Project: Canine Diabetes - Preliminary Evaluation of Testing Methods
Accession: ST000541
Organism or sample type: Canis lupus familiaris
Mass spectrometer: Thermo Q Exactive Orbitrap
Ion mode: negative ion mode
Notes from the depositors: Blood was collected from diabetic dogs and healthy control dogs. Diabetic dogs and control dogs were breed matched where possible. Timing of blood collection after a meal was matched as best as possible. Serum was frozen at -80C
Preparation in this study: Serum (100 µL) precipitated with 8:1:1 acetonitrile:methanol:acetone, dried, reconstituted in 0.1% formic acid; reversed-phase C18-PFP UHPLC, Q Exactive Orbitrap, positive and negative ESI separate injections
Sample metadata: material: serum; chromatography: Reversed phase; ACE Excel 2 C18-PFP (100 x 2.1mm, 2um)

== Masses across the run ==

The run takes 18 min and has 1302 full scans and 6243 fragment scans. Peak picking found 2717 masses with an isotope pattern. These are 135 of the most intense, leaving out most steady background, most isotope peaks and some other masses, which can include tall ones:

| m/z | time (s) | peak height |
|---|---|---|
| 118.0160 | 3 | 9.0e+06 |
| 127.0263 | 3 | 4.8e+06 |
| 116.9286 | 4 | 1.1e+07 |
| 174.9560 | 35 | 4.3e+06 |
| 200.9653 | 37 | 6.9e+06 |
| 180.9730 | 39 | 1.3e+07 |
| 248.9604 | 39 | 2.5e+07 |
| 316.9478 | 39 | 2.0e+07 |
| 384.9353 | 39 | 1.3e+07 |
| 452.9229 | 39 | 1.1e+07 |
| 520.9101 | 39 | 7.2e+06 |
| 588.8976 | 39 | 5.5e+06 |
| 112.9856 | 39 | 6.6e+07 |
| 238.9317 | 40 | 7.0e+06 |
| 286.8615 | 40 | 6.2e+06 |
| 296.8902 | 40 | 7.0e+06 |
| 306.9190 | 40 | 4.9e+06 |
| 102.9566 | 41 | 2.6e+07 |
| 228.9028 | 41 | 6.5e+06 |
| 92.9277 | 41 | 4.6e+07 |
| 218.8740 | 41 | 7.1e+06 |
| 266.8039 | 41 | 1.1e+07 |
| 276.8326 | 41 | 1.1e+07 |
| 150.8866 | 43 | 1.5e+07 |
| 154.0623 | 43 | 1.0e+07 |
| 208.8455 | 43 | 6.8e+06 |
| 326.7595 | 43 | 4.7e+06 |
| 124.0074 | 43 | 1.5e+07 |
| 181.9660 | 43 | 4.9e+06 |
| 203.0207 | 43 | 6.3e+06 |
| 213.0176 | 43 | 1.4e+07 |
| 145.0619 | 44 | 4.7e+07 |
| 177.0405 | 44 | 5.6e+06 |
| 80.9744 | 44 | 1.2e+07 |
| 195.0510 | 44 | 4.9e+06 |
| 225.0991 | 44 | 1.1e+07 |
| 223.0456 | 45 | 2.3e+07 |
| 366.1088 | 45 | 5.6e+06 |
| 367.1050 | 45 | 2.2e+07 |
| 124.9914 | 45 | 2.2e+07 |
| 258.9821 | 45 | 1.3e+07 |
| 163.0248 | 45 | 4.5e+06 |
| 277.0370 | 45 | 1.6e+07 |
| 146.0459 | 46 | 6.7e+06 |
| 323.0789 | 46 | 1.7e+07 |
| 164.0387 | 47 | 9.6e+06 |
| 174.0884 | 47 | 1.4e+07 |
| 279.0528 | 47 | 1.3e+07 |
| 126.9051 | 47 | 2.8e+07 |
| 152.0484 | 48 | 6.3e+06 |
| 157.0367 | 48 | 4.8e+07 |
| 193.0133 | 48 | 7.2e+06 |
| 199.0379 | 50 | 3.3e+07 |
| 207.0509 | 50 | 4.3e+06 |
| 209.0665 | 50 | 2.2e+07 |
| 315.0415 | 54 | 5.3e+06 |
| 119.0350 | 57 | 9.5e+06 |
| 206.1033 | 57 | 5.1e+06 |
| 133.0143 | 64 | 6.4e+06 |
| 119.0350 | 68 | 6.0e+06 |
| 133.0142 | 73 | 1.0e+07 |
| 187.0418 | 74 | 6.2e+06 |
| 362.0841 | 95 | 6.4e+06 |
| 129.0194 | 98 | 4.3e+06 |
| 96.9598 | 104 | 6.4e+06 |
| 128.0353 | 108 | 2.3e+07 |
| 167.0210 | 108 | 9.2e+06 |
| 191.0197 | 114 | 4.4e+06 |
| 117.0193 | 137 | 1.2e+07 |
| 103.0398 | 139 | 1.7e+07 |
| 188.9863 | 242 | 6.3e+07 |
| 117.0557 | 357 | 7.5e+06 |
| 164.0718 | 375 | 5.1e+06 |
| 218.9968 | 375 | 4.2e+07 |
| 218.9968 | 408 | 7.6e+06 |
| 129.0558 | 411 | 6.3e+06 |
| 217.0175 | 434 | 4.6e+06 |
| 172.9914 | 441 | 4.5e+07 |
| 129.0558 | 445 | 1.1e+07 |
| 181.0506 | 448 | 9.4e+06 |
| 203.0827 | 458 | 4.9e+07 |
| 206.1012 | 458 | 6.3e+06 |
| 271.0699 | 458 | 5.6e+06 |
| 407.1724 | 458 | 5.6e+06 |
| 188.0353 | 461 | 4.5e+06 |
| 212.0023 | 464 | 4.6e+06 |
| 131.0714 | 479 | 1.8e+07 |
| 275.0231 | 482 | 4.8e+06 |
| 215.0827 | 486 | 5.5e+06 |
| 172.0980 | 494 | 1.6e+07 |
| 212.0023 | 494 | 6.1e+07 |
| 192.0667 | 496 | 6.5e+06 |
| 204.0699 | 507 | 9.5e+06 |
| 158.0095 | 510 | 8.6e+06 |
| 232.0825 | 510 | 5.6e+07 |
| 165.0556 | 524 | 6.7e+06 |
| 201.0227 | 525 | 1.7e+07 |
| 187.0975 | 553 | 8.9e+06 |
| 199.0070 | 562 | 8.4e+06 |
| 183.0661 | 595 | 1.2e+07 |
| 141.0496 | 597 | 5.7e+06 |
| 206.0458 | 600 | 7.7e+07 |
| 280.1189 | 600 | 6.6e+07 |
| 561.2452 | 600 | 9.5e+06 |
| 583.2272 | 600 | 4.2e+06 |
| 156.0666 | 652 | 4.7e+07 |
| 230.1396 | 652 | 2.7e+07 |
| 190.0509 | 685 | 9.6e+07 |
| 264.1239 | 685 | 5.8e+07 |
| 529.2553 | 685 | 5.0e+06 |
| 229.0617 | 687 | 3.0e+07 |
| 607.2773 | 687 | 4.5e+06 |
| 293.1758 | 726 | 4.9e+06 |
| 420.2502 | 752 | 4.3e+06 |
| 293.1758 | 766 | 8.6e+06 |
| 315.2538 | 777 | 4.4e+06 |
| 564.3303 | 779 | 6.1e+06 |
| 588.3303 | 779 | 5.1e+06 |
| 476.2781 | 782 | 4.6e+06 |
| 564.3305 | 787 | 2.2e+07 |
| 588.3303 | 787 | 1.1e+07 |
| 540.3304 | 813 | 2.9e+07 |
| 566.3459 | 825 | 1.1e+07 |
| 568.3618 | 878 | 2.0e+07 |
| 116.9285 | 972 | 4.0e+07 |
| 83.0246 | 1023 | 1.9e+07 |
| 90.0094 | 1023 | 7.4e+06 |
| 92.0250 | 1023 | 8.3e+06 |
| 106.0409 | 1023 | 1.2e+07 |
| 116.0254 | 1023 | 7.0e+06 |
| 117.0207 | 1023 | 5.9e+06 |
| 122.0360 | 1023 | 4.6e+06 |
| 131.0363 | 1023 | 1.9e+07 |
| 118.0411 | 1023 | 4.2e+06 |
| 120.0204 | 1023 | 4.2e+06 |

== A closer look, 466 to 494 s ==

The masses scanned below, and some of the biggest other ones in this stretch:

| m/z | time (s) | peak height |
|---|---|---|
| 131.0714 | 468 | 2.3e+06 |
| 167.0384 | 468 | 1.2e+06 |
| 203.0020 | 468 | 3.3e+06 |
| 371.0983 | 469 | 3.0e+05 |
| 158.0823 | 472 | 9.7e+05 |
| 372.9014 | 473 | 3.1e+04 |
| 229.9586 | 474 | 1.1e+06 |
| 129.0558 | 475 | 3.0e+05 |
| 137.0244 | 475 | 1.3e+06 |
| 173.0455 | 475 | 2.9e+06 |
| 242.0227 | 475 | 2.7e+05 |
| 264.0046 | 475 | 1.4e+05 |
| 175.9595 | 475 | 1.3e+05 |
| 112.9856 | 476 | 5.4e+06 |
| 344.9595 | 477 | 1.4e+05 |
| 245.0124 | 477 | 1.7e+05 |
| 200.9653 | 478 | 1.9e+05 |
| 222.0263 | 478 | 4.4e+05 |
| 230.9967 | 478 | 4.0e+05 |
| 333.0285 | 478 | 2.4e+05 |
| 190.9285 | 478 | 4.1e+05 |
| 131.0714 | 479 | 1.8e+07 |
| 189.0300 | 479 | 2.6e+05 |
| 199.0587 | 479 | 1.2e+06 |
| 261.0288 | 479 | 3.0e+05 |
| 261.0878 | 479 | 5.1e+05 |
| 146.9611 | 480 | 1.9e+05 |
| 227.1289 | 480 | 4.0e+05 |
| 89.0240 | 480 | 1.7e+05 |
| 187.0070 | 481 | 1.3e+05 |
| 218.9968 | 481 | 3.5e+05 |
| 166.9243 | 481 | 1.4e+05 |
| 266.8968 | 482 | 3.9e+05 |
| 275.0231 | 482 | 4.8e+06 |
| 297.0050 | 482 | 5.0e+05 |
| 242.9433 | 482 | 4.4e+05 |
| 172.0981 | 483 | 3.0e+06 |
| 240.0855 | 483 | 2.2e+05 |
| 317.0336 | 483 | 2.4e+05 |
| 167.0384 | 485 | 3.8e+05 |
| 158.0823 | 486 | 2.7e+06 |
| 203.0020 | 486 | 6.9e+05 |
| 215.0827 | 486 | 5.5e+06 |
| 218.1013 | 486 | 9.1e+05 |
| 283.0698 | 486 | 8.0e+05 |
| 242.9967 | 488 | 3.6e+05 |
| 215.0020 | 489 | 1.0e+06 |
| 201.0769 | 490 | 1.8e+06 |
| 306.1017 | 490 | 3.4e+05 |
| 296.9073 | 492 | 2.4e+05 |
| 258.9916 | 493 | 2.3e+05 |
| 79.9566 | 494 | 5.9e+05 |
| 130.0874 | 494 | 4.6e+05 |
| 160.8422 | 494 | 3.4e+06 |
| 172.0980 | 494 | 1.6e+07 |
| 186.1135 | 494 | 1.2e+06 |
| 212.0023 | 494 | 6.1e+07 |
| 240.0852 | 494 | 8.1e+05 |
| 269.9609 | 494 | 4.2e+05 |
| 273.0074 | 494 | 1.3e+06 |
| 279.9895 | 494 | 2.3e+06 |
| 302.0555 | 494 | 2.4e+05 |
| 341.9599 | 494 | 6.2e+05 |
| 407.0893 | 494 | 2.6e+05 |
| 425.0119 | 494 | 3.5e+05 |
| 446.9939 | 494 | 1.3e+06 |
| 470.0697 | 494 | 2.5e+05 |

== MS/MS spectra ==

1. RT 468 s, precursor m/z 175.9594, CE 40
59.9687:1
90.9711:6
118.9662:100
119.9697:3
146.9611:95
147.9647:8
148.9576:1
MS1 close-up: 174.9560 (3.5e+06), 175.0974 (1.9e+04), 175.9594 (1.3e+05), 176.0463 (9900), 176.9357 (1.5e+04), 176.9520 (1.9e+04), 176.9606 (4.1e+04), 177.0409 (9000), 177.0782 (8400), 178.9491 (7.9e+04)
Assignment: Reads as inorganic or metal-containing ion. Confidence 0.80.

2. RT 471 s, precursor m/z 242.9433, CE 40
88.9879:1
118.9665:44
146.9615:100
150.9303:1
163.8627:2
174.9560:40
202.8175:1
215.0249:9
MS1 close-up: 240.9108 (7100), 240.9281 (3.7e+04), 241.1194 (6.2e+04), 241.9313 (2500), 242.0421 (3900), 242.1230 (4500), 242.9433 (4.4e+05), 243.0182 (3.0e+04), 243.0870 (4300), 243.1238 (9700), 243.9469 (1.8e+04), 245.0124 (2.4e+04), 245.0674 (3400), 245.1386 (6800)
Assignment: Reads as inorganic or metal-containing ion. Confidence 0.80.

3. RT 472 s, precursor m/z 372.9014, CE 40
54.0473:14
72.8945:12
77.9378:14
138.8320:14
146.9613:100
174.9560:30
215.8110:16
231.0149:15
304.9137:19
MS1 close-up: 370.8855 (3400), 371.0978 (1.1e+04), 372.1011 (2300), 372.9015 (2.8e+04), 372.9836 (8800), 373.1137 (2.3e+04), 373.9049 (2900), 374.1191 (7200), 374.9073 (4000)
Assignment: Reads as inorganic or metal-containing ion. Confidence 0.80. The spectrum may be mixed.

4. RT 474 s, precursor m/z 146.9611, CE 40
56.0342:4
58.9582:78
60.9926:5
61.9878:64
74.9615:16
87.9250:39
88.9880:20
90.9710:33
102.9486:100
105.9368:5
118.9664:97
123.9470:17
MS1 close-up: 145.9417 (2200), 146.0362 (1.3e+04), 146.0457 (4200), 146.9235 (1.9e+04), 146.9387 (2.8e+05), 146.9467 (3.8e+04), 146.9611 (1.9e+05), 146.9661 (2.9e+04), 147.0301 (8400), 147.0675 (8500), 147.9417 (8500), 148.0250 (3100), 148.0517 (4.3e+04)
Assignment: Reads as inorganic or metal-containing ion. Confidence 0.80. The spectrum may be mixed.

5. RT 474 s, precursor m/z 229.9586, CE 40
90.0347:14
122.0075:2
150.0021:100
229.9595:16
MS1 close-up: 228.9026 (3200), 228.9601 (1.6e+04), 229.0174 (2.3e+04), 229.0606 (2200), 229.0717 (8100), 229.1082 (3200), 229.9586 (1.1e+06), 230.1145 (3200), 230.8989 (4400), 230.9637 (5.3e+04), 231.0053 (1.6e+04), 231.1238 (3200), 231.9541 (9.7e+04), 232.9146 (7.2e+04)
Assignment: C7H4NO4S2-; most likely C7H5NO4S2 as [M-H]-. No structure assigned. Confidence 0.90.
Annotated peaks:
  229.9595 C7H4NO4S2- precursor
  150.0021 C7H4NOS- (SO3 lost)
  90.0347 C6H4N-

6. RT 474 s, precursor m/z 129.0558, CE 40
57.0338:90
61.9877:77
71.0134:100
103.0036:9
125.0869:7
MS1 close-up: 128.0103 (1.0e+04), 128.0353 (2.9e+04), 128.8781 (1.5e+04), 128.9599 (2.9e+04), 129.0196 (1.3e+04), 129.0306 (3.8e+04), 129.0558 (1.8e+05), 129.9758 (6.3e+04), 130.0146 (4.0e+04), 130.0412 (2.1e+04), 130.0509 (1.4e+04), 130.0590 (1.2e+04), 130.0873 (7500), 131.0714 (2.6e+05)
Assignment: Best ion formula, uncertain: C6H9O3-. Confidence 0.81.
Annotated peaks:
  71.0134 C3H3O2- (C3H6O lost)
  57.0338 C3H5O- (C3H4O2 lost)

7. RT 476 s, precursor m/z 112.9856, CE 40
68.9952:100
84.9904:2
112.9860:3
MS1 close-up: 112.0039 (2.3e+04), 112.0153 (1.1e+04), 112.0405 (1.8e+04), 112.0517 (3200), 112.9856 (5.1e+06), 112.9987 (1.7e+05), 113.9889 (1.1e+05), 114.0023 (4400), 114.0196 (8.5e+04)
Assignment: Likely Trifluoroacetic acid, O=C(O)C(F)(F)F (C2HF3O2, [M-H]-). Confidence 0.81.
Annotated peaks:
  112.9860 C2F3O2- precursor
  68.9952 CF3- (CO2 lost)
Ranked candidates for C2HF3O2 [M-H]-:
  Trifluoroacetic acid, O=C(O)C(F)(F)F 0.81
  something else 0.19

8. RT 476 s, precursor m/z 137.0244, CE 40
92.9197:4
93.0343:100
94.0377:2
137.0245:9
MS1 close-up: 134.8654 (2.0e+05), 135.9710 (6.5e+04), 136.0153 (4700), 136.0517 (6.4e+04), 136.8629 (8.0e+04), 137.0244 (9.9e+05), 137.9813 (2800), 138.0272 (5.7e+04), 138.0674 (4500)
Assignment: C7H5O3-; most likely C7H6O3 as [M-H]-. No structure assigned. Confidence 0.99.
Annotated peaks:
  137.0245 C7H5O3- precursor
  93.0343 C6H5O- (CO2 lost)
Ranked candidates for C7H6O3 [M-H]-:
  Salicylic acid, O=C(O)c1ccccc1O 0.19
  4-Hydroxybenzoic acid, O=C(O)c1ccc(O)cc1 0.19
  3-hydroxybenzoic acid, O=C(O)c1cccc(O)c1 0.05
  something else 0.57

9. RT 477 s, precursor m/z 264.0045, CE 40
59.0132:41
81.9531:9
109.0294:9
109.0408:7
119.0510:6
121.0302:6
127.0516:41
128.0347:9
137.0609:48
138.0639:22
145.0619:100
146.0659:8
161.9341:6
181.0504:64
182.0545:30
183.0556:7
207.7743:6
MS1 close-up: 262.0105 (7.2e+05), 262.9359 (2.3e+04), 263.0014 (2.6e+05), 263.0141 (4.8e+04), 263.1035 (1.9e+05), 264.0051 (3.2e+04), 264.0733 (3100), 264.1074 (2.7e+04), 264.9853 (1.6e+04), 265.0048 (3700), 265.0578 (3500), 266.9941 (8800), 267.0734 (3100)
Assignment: No confident formula. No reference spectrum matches.

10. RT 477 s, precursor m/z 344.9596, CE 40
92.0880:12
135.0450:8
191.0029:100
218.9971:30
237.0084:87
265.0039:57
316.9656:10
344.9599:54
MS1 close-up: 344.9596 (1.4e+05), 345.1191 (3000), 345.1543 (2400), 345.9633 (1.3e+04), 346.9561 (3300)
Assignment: Neutral losses: CO to 316.9656, SO3 to 265.0039. No confident formula. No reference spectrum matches.

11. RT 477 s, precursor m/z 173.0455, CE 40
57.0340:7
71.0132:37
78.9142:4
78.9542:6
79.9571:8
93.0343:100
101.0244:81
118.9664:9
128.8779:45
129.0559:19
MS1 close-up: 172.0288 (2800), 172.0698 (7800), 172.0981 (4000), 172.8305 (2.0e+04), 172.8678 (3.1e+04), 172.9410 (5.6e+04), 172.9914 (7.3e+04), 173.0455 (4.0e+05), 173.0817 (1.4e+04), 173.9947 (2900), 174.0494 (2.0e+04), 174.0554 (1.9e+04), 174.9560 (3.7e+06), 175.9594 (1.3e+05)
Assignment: The ion is C7H9O5-. Confidence 1.00.
Annotated peaks:
  129.0559 C6H9O3- (CO2 lost)
  101.0244 C4H5O3- (C3H4O2 lost)
  93.0343 C6H5O- (CH4O4 lost)
  71.0132 C3H3O2-
  57.0340 C3H5O-

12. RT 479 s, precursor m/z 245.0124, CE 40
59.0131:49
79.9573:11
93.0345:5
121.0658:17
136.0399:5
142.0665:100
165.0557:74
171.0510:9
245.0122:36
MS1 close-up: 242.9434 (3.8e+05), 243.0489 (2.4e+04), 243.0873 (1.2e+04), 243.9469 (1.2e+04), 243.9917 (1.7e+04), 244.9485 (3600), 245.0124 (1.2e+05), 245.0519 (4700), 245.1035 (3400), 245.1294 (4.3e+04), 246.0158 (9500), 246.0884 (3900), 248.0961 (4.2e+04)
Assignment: Best ion formula, uncertain: C9H9O6S-. Confidence 0.85.
Annotated peaks:
  245.0122 C9H9O6S- precursor
  165.0557 C9H9O3- (SO3 lost)
  121.0658 C8H9O-
  93.0345 C6H5O-
  59.0131 C2H3O2-

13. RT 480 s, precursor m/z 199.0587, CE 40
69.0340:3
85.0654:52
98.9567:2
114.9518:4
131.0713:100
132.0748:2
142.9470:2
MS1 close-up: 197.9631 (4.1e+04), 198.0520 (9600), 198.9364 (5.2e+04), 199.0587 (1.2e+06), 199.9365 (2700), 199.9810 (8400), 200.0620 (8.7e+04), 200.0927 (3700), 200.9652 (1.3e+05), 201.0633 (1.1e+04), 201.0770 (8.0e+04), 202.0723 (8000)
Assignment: The ion is C7H12NaO5-. This ion alone may not settle the call. Confidence 0.98.
Annotated peaks:
  131.0713 C6H11O3- (CHNaO2 lost)
  85.0654 C5H9O-

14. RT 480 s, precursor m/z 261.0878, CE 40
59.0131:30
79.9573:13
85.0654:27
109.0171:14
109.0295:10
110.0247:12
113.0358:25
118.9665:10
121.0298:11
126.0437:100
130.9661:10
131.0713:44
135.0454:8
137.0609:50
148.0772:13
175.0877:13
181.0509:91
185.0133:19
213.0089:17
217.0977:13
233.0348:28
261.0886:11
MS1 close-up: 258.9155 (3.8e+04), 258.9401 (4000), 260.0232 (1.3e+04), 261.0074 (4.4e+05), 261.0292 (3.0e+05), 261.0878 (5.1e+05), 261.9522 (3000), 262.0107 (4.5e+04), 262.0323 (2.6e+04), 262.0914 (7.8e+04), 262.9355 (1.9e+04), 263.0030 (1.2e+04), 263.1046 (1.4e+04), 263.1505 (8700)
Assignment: C13H13N2O4-; most likely C13H14N2O4 as [M-H]-. No structure assigned. Confidence 0.81. Likely class: Carboxylic acids and derivatives. This scan alone may not settle the call. The spectrum may be mixed.
Annotated peaks:
  261.0886 C13H13N2O4- precursor
  217.0977 C12H13N2O2- (CO2 lost)
  181.0509 C9H9O4- (C4H4N2 lost)
  175.0877 C10H11N2O- (C3H2O3 lost)
  148.0772 C9H10NO-
  137.0609 C8H9O2-
  135.0454 C8H7O2-
  126.0437 C5H6N2O2-•
  121.0298 C7H5O2-
  113.0358 C4H5N2O2-
  110.0247 C5H4NO2-
  109.0295 C6H5O2-
  109.0171 C5H3NO2-•
  85.0654 C5H9O-
  59.0131 C2H3O2-
Ranked candidates for C13H14N2O4 [M-H]-:
  O=C(O)CC1NC(=O)C(Cc2ccccc2)NC1=O 0.24
  2-(3-amino-2,5-dioxopyrrolidin-1-yl)-3-phenylpropanoic acid, NC1CC(=O)N(C(Cc2ccccc2)C(=O)O)C1=O 0.23
  2-(3-benzyl-2,5-dioxopiperazin-1-yl)acetic acid, O=C(O)CN1CC(=O)NC(Cc2ccccc2)C1=O 0.03
  something else 0.50

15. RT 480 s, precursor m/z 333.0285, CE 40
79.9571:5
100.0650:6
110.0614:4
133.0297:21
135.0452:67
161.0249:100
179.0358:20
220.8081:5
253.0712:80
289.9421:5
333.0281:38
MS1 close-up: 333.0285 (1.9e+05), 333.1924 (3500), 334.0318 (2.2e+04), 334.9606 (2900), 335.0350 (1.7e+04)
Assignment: C12H13O9S-; most likely C12H14O9S as [M-H]-. No structure assigned. Confidence 0.98.
Annotated peaks:
  333.0281 C12H13O9S- precursor
  253.0712 C12H13O6- (SO3 lost)
  179.0358 C9H7O4-
  161.0249 C9H5O3-
  135.0452 C8H7O2-
  133.0297 C8H5O2-

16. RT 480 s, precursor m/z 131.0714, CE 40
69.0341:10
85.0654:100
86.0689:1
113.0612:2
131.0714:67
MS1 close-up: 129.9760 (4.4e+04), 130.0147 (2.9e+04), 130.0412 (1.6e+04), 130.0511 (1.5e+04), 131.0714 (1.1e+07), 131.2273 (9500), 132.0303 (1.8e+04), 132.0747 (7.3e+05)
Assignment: The ion is C6H11O3-. Confidence 1.00. Likely class: Fatty Acyls.
Annotated peaks:
  131.0714 C6H11O3- precursor
  85.0654 C5H9O- (CH2O2 lost)
  69.0341 C4H5O- (C2H6O2 lost)

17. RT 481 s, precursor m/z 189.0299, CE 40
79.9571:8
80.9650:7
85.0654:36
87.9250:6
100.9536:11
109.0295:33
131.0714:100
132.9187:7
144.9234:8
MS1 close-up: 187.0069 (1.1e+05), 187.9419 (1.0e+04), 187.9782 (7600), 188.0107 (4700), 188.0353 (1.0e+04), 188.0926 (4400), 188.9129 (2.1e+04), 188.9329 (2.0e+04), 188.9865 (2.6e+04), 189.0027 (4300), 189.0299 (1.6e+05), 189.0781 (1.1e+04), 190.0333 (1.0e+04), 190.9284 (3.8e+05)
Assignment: No confident formula. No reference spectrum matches.

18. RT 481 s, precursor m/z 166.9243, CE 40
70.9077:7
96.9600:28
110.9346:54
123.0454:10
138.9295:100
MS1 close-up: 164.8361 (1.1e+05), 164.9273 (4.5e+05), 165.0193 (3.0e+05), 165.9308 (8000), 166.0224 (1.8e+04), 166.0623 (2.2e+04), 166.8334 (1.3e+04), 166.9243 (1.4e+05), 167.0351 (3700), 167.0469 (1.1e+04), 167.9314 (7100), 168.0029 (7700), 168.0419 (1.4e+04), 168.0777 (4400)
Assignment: Reads as inorganic or metal-containing ion. Confidence 0.80.

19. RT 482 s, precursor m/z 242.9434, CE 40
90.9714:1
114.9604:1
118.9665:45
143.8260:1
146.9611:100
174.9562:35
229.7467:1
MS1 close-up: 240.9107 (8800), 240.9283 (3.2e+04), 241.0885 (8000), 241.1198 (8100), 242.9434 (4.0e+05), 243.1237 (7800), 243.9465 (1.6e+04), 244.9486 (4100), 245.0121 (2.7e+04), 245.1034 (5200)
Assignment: Reads as inorganic or metal-containing ion. Confidence 0.80.

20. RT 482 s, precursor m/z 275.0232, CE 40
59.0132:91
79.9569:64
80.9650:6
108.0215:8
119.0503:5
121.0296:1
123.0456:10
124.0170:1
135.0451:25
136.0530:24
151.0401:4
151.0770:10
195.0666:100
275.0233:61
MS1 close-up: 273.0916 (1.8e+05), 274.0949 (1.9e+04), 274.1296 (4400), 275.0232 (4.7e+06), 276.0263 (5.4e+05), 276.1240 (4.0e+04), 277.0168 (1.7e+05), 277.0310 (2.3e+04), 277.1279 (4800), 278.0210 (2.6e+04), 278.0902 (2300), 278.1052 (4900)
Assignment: Putatively Dihydro-ferulic acid sulfate (C10H12O7S, [M-H]-): COc1cc(CCC(=O)O)ccc1OS(=O)(=O)O.
Annotated peaks:
  275.0233 C10H11O7S- precursor
  195.0666 C10H11O4- (SO3 lost)
  151.0770 C9H11O2-
  151.0401 C8H7O3-
  136.0530 C8H8O2-•
  135.0451 C8H7O2-
  123.0456 C7H7O2-
  121.0296 C7H5O2-
  119.0503 C8H7O-
  80.9650 HO3S-
  59.0132 C2H3O2- acetate or sugar cross-ring ion

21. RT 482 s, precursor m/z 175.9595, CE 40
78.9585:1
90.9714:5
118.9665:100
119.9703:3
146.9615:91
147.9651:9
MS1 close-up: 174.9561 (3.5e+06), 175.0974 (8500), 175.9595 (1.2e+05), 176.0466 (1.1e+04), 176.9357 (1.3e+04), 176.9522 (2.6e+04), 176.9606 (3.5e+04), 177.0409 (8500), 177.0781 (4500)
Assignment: Reads as inorganic or metal-containing ion. Confidence 0.80.

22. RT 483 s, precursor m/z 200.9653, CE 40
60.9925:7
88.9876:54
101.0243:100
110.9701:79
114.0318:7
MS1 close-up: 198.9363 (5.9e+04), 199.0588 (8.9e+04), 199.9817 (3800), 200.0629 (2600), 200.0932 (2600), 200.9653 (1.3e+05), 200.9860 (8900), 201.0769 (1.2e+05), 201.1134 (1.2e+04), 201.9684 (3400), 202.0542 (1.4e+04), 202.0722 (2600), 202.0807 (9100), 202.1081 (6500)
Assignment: Reads as inorganic or metal-containing ion. Confidence 0.80. The spectrum may be mixed.

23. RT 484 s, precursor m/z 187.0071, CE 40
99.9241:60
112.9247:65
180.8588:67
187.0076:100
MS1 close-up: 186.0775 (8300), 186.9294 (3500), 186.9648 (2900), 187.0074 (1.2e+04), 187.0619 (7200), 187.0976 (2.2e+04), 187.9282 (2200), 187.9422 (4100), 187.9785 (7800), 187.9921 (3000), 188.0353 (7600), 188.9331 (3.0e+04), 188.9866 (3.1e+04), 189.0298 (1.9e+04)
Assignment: The ion is C7H7O4S-. This scan alone may not settle the call. Some main peaks are unassigned, so the spectrum may be mixed. The spectrum may be mixed.

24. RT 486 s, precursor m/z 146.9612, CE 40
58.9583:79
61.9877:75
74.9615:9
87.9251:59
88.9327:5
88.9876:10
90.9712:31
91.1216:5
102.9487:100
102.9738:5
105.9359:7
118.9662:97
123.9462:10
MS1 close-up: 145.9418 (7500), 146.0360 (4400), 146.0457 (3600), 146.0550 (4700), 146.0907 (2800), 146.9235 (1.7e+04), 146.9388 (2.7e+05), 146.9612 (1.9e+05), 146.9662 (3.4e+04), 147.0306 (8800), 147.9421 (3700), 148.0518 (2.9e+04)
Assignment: Reads as inorganic or metal-containing ion. Confidence 0.80. The spectrum may be mixed.

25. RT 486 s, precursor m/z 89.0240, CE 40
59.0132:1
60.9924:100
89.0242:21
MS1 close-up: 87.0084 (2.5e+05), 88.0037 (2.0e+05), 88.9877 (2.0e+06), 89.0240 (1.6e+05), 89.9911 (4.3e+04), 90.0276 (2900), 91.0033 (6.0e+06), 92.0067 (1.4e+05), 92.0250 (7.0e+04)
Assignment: Best ion formula, uncertain: C3H5O3-. Confidence 0.67. The spectrum may be mixed.
Annotated peaks:
  89.0242 C3H5O3- precursor
  60.9924 CHO3- (C2H4 lost)
Ranked candidates for C3H6O3 [M-H]-:
  monoethyl carbonate, CCOC(=O)O 0.24
  oxetane-2,2-diol, OC1(O)CCO1 0.05
  3-hydroxypropionic acid, O=C(O)CCO 0.04
  prop-2-ene-1,1,1-triol, C=CC(O)(O)O 0.04
  something else 0.63

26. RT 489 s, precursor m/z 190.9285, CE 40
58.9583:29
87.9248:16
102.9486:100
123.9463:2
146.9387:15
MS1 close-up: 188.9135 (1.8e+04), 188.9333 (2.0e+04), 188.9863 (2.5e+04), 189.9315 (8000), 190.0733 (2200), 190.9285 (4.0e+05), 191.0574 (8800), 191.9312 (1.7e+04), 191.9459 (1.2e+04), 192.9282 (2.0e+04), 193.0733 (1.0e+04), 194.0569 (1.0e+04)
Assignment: Reads as inorganic or metal-containing ion. Confidence 0.80.

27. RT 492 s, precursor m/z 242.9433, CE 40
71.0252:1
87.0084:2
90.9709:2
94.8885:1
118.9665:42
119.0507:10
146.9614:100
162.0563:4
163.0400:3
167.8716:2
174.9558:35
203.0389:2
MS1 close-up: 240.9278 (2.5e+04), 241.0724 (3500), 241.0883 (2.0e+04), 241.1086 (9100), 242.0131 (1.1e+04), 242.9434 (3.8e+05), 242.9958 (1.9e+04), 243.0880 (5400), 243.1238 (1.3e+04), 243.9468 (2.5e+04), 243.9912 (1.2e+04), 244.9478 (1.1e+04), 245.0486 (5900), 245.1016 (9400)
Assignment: Reads as inorganic or metal-containing ion. Confidence 0.80.

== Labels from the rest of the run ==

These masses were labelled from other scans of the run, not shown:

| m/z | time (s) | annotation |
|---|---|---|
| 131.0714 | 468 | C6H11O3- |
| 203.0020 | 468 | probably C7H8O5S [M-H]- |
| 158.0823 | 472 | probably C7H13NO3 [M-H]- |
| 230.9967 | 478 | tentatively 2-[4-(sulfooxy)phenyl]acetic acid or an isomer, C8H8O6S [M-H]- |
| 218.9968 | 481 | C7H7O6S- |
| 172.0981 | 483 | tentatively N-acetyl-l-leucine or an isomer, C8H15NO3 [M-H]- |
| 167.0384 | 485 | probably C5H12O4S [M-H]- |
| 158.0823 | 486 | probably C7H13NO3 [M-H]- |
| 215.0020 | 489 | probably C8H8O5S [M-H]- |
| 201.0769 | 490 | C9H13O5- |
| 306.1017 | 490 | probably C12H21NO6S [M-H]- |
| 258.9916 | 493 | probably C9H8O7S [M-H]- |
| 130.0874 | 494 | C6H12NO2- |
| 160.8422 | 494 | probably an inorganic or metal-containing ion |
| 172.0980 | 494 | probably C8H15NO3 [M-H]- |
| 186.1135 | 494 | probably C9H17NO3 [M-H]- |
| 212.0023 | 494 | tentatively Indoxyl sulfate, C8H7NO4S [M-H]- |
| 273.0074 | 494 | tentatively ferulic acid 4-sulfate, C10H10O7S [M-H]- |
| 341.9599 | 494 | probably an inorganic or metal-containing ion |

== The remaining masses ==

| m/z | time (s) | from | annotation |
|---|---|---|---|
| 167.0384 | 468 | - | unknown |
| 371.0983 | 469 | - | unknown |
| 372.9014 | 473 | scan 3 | probably an inorganic or metal-containing ion |
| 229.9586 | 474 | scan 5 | probably C7H5NO4S2 [M-H]- |
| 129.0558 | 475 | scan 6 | tentatively C6H9O3- |
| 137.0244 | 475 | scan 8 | probably C7H6O3 [M-H]- |
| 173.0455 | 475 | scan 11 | C7H9O5- |
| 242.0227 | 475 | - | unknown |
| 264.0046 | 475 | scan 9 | unknown |
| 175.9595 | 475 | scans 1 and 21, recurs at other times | probably an inorganic or metal-containing ion (perhaps background, or a peak's tail) |
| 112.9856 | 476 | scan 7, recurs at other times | likely Trifluoroacetic acid, C2HF3O2 [M-H]-, usually a lab contaminant (perhaps background, or a peak's tail) |
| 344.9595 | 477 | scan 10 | unknown |
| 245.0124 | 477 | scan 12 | tentatively C9H9O6S- |
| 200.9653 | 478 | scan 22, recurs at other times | probably an inorganic or metal-containing ion (perhaps background, or a peak's tail) |
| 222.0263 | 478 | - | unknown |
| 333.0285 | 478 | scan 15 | probably C12H14O9S [M-H]- |
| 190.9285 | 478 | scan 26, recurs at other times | probably an inorganic or metal-containing ion (perhaps background, or a peak's tail) |
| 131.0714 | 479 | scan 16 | C6H11O3- |
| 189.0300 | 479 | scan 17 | unknown |
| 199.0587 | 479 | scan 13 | probably C7H12NaO5- |
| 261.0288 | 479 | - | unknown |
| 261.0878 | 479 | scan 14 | probably C13H14N2O4 [M-H]- (the spectrum may be mixed) |
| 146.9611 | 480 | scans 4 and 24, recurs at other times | probably an inorganic or metal-containing ion (perhaps background, or a peak's tail) |
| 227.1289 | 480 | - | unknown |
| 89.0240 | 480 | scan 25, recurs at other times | tentatively C3H5O3- (the spectrum may be mixed) (perhaps background, or a peak's tail) |
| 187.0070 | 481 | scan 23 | probably C7H7O4S- (the spectrum may be mixed) |
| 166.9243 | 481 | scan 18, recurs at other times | probably an inorganic or metal-containing ion (perhaps background, or a peak's tail) |
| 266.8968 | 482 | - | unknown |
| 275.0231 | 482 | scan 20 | putatively Dihydro-ferulic acid sulfate, C10H12O7S [M-H]- |
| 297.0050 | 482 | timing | probably [M+Na-2H]- of the molecule that gives 275.0231 (putatively Dihydro-ferulic acid sulfate) |
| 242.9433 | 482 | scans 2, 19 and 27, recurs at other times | probably an inorganic or metal-containing ion (perhaps background, or a peak's tail) |
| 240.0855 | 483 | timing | probably [M-H+HCOONa]- of the molecule that gives 172.0981 (tentatively N-acetyl-l-leucine or an isomer) |
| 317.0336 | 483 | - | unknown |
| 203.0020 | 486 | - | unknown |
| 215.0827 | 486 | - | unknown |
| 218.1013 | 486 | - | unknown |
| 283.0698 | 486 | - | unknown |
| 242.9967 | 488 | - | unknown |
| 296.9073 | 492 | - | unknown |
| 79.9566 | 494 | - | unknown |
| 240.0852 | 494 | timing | probably [M-H+HCOONa]- of the molecule that gives 172.0980 (C8H15NO3) |
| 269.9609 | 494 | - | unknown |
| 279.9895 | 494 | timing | probably [M-H+HCOONa]- of the molecule that gives 212.0023 (tentatively Indoxyl sulfate) |
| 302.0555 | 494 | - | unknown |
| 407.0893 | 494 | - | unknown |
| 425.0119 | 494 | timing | probably [2M-H]- of the molecule that gives 212.0023 (tentatively Indoxyl sulfate) |
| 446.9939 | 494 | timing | probably [2M+Na-2H]- of the molecule that gives 212.0023 (tentatively Indoxyl sulfate) |
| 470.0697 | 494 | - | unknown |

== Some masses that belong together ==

- At 482 s, 2 masses probably come from one molecule, putatively Dihydro-ferulic acid sulfate (C10H12O7S): 275.0231 [M-H]- and 297.0050 [M+Na-2H]-.
- At 483 s, 2 masses probably come from one molecule, tentatively N-acetyl-l-leucine or an isomer (C8H15NO3): 172.0981 [M-H]- and 240.0855 [M-H+HCOONa]-.
- At 494 s, 4 masses probably come from one molecule, tentatively Indoxyl sulfate (C8H7NO4S): 212.0023 [M-H]-, 279.9895 [M-H+HCOONa]-, 425.0119 [2M-H]- and 446.9939 [2M+Na-2H]-.
- At 494 s, 2 masses probably come from one molecule, C8H15NO3: 172.0980 [M-H]- and 240.0852 [M-H+HCOONa]-.